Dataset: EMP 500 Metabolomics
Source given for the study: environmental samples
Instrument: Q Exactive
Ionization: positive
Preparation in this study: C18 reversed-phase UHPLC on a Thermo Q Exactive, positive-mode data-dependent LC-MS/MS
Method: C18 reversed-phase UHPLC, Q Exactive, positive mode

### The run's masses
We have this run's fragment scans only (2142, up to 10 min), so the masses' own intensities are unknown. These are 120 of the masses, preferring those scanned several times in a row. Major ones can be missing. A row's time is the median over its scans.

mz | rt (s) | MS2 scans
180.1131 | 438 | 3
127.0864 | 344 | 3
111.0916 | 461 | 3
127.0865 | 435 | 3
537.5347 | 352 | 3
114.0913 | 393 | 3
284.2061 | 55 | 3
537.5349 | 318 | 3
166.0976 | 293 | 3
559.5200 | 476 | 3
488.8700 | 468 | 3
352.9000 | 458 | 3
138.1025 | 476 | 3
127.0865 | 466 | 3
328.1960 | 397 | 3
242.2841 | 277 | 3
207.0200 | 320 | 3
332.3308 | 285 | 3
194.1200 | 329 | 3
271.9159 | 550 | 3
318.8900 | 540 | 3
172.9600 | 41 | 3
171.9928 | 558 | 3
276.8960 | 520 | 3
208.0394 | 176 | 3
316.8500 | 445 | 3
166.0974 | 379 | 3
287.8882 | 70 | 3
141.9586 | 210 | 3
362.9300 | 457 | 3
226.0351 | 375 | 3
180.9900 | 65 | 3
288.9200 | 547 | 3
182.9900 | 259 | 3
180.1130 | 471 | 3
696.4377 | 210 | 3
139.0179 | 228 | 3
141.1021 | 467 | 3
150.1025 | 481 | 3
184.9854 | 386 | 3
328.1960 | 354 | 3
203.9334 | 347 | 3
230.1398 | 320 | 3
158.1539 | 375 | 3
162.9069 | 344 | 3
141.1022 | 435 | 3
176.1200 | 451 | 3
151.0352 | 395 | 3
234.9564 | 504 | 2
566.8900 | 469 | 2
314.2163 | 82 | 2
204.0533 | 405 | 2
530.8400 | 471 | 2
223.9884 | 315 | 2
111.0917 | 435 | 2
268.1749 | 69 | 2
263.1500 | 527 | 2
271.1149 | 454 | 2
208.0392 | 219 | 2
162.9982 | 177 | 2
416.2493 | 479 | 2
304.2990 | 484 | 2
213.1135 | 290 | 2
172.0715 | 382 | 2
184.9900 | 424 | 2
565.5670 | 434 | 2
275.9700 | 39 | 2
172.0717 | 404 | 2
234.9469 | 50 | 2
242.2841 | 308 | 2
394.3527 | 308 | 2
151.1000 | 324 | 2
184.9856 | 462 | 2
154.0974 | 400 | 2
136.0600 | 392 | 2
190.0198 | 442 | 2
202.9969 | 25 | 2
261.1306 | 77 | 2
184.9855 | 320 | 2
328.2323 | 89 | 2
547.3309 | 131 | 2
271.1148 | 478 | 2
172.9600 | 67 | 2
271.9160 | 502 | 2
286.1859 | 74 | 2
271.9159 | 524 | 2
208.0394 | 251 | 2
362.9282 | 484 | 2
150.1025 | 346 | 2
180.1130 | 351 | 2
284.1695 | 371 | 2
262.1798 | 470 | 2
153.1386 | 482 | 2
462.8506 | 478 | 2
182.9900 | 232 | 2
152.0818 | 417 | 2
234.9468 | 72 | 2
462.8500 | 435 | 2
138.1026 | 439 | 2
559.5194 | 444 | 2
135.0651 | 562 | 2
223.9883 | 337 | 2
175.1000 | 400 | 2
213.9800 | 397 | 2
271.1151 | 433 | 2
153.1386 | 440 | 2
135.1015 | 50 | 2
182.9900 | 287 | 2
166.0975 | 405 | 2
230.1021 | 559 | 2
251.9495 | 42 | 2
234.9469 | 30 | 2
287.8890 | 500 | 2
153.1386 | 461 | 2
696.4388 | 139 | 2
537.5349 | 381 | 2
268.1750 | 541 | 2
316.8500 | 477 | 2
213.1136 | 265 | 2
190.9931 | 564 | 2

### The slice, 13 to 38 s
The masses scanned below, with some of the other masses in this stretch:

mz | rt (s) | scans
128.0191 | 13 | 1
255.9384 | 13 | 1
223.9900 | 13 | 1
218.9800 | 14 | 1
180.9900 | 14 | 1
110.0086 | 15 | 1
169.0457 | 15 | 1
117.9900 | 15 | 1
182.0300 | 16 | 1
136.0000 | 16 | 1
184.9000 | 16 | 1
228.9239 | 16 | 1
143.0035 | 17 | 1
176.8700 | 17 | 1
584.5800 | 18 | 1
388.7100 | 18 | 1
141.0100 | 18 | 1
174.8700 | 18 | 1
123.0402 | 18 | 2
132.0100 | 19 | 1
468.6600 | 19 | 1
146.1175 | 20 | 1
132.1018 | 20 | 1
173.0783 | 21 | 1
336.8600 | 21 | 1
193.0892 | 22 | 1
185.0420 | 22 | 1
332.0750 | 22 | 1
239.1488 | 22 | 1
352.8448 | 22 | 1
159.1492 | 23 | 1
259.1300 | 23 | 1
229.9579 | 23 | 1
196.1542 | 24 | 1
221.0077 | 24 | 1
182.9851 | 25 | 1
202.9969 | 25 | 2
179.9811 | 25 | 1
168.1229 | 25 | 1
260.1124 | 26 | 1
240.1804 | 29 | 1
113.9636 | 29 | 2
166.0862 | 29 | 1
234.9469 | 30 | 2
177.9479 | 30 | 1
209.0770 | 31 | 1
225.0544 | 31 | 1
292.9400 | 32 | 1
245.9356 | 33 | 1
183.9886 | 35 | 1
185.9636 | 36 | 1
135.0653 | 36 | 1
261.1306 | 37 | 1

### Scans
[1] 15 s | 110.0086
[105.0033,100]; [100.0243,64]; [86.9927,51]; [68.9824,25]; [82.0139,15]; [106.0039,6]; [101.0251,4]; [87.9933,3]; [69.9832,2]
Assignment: Probably not a sample metabolite as such: magnesium adduct ion, MgC3H4NO2+.

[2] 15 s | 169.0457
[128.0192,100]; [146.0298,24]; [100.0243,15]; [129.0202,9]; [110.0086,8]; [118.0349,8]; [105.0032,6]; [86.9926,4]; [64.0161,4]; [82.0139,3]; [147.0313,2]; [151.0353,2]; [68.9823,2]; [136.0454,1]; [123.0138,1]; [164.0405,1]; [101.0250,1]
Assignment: Probably not a sample metabolite as such: magnesium adduct ion, MgC5H9N2O3+.

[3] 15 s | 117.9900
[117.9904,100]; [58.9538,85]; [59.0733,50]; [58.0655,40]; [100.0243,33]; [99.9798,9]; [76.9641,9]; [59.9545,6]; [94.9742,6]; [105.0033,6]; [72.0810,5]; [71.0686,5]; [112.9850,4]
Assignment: Probably not a sample metabolite as such: magnesium adduct ion, MgC2H5NOCl+.

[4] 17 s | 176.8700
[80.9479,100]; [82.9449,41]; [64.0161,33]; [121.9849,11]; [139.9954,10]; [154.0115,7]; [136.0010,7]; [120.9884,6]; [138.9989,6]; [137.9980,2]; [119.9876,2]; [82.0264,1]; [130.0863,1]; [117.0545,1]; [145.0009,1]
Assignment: Reads as inorganic or metal-containing ion. This scan alone may not settle the call.

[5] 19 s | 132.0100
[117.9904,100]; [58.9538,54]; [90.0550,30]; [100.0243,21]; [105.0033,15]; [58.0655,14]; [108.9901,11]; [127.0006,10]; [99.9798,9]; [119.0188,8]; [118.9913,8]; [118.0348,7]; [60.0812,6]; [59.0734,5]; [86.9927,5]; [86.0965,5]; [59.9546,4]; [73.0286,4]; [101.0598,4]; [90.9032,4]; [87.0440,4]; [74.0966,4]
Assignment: No confident match or formula.

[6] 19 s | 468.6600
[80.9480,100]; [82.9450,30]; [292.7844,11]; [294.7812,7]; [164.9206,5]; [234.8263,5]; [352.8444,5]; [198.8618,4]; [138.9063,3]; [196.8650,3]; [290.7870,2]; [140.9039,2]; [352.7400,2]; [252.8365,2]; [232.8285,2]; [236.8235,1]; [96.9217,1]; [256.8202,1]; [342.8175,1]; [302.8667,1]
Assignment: Reads as inorganic or metal-containing ion.

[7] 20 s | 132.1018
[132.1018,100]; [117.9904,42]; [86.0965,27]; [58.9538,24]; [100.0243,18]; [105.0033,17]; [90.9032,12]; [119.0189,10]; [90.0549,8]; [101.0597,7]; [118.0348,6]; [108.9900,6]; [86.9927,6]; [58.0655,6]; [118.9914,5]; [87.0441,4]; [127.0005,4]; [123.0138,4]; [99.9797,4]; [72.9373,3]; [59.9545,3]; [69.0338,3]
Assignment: C6H14NO2+; most likely C6H13NO2 as [M+H]+. No structure assigned.

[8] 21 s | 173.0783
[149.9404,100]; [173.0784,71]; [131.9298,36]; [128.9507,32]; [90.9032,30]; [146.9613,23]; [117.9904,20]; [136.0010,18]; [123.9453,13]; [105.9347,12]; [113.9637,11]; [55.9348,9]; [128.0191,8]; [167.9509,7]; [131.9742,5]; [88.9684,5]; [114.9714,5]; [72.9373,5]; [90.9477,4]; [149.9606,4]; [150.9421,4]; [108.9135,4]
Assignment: Ion formula C6H14NaO4+; adduct and structure open. Another ion of the same compound would help confirm this. Some main peaks are unassigned, so the spectrum may be mixed.

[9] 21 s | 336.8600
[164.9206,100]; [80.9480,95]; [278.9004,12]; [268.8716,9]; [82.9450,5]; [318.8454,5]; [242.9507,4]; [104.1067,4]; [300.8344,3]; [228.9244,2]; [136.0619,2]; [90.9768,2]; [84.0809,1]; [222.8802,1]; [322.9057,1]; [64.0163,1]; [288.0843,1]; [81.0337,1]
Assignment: Reads as inorganic or metal-containing ion.

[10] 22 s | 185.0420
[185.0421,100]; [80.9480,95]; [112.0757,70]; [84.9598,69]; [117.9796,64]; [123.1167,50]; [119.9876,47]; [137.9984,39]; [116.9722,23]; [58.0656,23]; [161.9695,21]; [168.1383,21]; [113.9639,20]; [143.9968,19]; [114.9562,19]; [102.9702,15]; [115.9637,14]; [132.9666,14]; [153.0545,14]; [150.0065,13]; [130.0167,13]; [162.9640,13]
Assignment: Best ion formula, uncertain: C6H10NaO5+. This scan alone may not settle the call. Some main peaks are unassigned, so the spectrum may be mixed.

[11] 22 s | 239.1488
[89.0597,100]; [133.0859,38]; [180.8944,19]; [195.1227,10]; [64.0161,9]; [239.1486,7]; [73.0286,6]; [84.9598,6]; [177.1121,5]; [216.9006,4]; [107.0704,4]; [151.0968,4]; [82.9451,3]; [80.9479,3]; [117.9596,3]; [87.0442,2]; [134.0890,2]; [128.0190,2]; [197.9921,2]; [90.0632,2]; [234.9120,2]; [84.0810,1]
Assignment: [M+H]+ of C10H22O6, probably pentaethylene glycol, OCCOCCOCCOCCOCCO. Class: Organooxygen compounds.
Ranked candidates for C10H22O6 [M+H]+:
  77% pentaethylene glycol, OCCOCCOCCOCCOCCO
  23% other
Peaks:
  73.0286 = C3H5O2+
  89.0597 = C4H9O2+ from *CCOCCO
  177.1121 = C8H17O4+ from *CCOCCOCCOCCO
  195.1227 = C8H19O5+ (loss of C2H4O)
  239.1486 = precursor

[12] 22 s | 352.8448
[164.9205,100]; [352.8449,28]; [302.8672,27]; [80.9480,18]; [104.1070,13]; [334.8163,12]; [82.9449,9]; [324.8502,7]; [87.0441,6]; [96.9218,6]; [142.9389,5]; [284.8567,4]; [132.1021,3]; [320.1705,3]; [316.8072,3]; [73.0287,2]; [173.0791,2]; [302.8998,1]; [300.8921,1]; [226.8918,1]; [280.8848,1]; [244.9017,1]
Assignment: Reads as inorganic or metal-containing ion.

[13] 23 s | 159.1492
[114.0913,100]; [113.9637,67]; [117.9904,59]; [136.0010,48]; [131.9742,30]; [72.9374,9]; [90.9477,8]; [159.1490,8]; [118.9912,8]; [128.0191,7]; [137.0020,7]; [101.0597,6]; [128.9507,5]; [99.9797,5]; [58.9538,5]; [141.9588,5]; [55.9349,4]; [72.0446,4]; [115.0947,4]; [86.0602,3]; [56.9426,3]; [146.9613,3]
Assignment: Best ion formula, uncertain: C8H19N2O+. Some main peaks are unassigned, so the spectrum may be mixed.

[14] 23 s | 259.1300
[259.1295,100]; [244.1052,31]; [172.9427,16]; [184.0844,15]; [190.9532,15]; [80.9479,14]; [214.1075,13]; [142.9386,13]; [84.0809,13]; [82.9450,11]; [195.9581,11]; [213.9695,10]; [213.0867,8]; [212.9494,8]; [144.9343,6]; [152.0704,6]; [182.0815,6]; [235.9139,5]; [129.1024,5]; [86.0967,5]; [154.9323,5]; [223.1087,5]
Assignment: C11H19N2O5+; most likely C11H18N2O5 as [M+H]+. No structure assigned. This scan alone may not settle the call.
Ranked candidates for C11H18N2O5 [M+H]+:
  26% aplysiapalythine C, CN=C1CC(O)(CO)CC(NCC(=O)O)=C1OC
  6% COC1=C(NC=C(O)CO)CC(O)(CO)CC1=N (in silico)
  68% other
Peaks:
  84.0809 = C5H10N+ (loss of C6H9NO5)
  86.0967 = C5H12N+ (loss of C6H7NO5)
  129.1024 = C6H13N2O+ (loss of C5H6O4)
  152.0704 = C8H10NO2+ (loss of C3H9NO3)
  182.0815 = C9H12NO3+ (loss of C2H7NO2)
  184.0844 = C8H12N2O3+•
  213.0867 = C9H13N2O4+ (loss of C2H6O)
  214.1075 = C10H16NO4+ (loss of CH3NO)
  223.1087 = C11H15N2O3+ (loss of 2 H2O)
  244.1052 = C10H16N2O5+•
  259.1295 = precursor

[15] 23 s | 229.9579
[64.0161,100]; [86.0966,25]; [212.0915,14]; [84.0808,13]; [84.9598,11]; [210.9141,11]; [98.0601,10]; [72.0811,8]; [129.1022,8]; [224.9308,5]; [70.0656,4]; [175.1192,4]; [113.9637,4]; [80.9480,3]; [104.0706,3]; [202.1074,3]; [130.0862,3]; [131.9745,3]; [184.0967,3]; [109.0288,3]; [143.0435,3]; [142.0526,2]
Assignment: Reads as inorganic or metal-containing ion. This scan alone may not settle the call.

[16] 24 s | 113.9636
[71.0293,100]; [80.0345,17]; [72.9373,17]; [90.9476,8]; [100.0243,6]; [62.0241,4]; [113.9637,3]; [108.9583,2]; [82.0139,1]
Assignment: Probably not a sample metabolite as such: iron adduct ion, FeC2H4NO+. This scan alone may not settle the call.

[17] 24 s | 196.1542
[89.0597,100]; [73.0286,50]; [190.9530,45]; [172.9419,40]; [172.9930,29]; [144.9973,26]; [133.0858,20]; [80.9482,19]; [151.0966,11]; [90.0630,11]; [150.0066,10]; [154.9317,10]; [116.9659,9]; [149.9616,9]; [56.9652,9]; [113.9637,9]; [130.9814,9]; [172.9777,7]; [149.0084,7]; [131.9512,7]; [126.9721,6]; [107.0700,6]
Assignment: [M+NH4]+ of C8H18O4, probably 2-[2-(2-Ethoxyethoxy)ethoxy]ethanol, CCOCCOCCOCCO.
Ranked candidates for C8H18O4 [M+NH4]+:
  71% 2-[2-(2-Ethoxyethoxy)ethoxy]ethanol, CCOCCOCCOCCO
  29% other
Peaks:
  73.0286 = C3H5O2+
  89.0597 = C4H9O2+
  107.0700 = C4H11O3+ from *OCCOCCO
  151.0966 = C6H15O4+ (loss of C2H7N)

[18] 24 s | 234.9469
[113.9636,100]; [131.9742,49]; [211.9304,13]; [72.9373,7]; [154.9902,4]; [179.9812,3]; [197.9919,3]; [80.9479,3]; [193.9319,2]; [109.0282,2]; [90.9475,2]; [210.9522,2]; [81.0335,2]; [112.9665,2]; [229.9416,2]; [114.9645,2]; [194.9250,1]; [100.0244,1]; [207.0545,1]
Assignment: Reads as inorganic or metal-containing ion.

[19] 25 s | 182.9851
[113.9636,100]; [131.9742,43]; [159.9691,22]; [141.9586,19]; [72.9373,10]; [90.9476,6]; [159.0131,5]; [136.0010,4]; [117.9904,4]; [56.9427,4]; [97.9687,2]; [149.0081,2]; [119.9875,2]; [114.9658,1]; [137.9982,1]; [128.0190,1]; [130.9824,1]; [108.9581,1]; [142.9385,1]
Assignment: Reads as inorganic or metal-containing ion.

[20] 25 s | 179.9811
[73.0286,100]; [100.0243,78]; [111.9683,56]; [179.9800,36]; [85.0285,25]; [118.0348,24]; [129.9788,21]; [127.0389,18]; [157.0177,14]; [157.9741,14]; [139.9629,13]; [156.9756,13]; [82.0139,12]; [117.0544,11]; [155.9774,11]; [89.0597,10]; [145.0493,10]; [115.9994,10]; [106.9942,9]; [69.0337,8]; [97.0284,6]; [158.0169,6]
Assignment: Losses from the precursor: SO3 to 100.0243.

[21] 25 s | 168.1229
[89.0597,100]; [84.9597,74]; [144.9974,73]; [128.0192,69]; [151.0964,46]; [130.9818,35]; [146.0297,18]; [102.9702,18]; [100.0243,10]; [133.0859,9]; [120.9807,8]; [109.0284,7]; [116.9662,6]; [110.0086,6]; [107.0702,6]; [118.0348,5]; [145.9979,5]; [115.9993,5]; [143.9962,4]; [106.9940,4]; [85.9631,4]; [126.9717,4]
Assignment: Tentatively Triethylene glycol, OCCOCCOCCO (C6H14O4, [M+NH4]+). Some main peaks are unassigned, so the spectrum may be mixed.

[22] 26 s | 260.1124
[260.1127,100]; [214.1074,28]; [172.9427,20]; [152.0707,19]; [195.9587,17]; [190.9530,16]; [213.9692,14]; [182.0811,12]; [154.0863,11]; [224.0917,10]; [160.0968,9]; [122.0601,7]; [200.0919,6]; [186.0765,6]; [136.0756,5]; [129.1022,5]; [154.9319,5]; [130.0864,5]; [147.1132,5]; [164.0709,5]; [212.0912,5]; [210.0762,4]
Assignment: C11H18NO6+; most likely C11H17NO6 as [M+H]+. No structure assigned. Class: Carboxylic acids and derivatives.
Ranked candidates for C11H17NO6 [M+H]+:
  6% COC(=O)CNC1=C(OC)C(=O)CC(O)(CO)C1
  5% COC1=C(NC(C)C(=O)O)CC(O)(CO)CC1=O
  89% other
Peaks:
  122.0601 = C7H8NO+ (loss of C4H10O5)
  130.0864 = C6H12NO2+ (loss of C5H6O4)
  136.0756 = C8H10NO+ (loss of C3H8O5)
  152.0707 = C8H10NO2+ (loss of C3H8O4)
  154.0863 = C8H12NO2+ (loss of C3H6O4)
  160.0968 = C7H14NO3+ (loss of C4H4O3)
  164.0709 = C9H10NO2+
  182.0811 = C9H12NO3+ (loss of C2H6O3)
  186.0765 = C8H12NO4+ (loss of C3H6O2)
  200.0919 = C9H14NO4+ (loss of C2H4O2)
  210.0762 = C10H12NO4+
  212.0912 = C10H14NO4+ (loss of CH4O2)
  214.1074 = C10H16NO4+ (loss of CH2O2)
  224.0917 = C11H14NO4+ (loss of 2 H2O)
  260.1127 = precursor

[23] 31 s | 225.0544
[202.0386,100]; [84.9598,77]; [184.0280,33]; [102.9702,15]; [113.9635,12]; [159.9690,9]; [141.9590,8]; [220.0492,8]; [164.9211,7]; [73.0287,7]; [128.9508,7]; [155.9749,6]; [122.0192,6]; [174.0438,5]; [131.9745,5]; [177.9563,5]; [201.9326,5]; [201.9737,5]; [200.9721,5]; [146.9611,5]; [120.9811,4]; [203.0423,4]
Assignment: Probably not a sample metabolite as such: calcium adduct ion, CaC8H13N2O3+.

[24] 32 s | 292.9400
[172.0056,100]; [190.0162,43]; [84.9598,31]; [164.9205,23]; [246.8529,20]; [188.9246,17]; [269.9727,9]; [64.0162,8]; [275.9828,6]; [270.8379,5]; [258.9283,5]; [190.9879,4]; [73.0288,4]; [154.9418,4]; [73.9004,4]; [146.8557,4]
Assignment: Reads as inorganic or metal-containing ion.

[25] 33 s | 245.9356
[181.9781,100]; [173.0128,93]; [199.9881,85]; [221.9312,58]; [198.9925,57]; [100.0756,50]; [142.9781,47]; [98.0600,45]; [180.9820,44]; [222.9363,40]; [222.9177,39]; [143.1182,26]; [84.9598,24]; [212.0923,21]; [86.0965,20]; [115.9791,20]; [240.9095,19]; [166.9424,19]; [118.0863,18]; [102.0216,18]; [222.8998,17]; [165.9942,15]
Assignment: No annotation.

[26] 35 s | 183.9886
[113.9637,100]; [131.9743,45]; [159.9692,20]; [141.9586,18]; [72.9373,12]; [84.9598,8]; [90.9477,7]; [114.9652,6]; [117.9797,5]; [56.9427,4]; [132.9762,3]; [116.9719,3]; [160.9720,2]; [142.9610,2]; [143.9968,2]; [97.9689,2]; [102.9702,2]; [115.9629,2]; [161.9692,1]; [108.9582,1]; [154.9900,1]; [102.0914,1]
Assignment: Reads as inorganic or metal-containing ion.

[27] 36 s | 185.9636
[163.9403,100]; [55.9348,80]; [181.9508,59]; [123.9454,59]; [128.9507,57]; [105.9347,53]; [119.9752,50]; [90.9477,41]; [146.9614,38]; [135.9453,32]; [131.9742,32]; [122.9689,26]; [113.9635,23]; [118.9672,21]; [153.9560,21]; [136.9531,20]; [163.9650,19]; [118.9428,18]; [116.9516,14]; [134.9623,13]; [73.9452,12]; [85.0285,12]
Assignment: Reads as inorganic or metal-containing ion.

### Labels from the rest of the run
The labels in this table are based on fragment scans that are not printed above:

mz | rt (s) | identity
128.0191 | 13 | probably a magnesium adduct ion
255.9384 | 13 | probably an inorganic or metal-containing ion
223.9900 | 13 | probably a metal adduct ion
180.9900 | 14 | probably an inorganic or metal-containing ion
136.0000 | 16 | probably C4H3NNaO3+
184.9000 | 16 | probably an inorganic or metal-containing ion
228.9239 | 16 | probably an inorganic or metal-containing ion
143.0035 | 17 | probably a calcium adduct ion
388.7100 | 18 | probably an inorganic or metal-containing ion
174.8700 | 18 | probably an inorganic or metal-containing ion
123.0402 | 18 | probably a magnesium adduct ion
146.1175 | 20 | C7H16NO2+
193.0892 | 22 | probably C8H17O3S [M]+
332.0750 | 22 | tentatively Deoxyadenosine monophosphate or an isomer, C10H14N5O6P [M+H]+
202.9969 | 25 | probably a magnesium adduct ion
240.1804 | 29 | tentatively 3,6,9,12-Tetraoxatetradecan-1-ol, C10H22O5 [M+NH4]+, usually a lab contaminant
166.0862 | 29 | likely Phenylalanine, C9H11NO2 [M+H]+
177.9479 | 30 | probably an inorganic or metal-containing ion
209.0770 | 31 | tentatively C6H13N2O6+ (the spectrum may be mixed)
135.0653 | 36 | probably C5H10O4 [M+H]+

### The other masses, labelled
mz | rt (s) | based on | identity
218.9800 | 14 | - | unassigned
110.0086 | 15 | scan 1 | probably a magnesium adduct ion
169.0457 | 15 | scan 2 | probably a magnesium adduct ion
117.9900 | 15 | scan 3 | probably a magnesium adduct ion
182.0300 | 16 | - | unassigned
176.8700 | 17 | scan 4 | probably an inorganic or metal-containing ion
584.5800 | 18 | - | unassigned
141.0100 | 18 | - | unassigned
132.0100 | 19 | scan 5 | unassigned
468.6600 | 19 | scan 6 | probably an inorganic or metal-containing ion
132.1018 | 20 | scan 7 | probably C6H13NO2 [M+H]+
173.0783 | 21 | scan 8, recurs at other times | probably C6H14NaO4+ (the spectrum may be mixed) (perhaps background, or a peak's tail)
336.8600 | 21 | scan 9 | probably an inorganic or metal-containing ion
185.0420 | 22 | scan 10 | tentatively C6H10NaO5+ (the spectrum may be mixed)
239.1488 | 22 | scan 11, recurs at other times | likely pentaethylene glycol, C10H22O6 [M+H]+, usually a lab contaminant (perhaps background, or a peak's tail)
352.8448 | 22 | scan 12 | probably an inorganic or metal-containing ion
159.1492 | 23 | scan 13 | tentatively C8H19N2O+ (the spectrum may be mixed)
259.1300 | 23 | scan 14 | probably C11H18N2O5 [M+H]+
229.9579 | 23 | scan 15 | probably an inorganic or metal-containing ion
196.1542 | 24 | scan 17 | likely 2-[2-(2-Ethoxyethoxy)ethoxy]ethanol, C8H18O4 [M+NH4]+, usually a lab contaminant
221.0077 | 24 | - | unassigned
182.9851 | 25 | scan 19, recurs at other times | probably an inorganic or metal-containing ion (perhaps background, or a peak's tail)
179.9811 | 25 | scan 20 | unassigned
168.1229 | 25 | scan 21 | tentatively Triethylene glycol, C6H14O4 [M+NH4]+ (the spectrum may be mixed), usually a lab contaminant
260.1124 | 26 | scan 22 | probably C11H17NO6 [M+H]+
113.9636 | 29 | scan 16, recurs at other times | probably an iron adduct ion (perhaps background, or a peak's tail)
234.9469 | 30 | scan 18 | probably an inorganic or metal-containing ion
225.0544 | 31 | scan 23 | probably a calcium adduct ion
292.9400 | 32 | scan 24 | probably an inorganic or metal-containing ion
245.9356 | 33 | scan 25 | unassigned
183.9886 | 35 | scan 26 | probably an inorganic or metal-containing ion
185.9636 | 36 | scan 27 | probably an inorganic or metal-containing ion
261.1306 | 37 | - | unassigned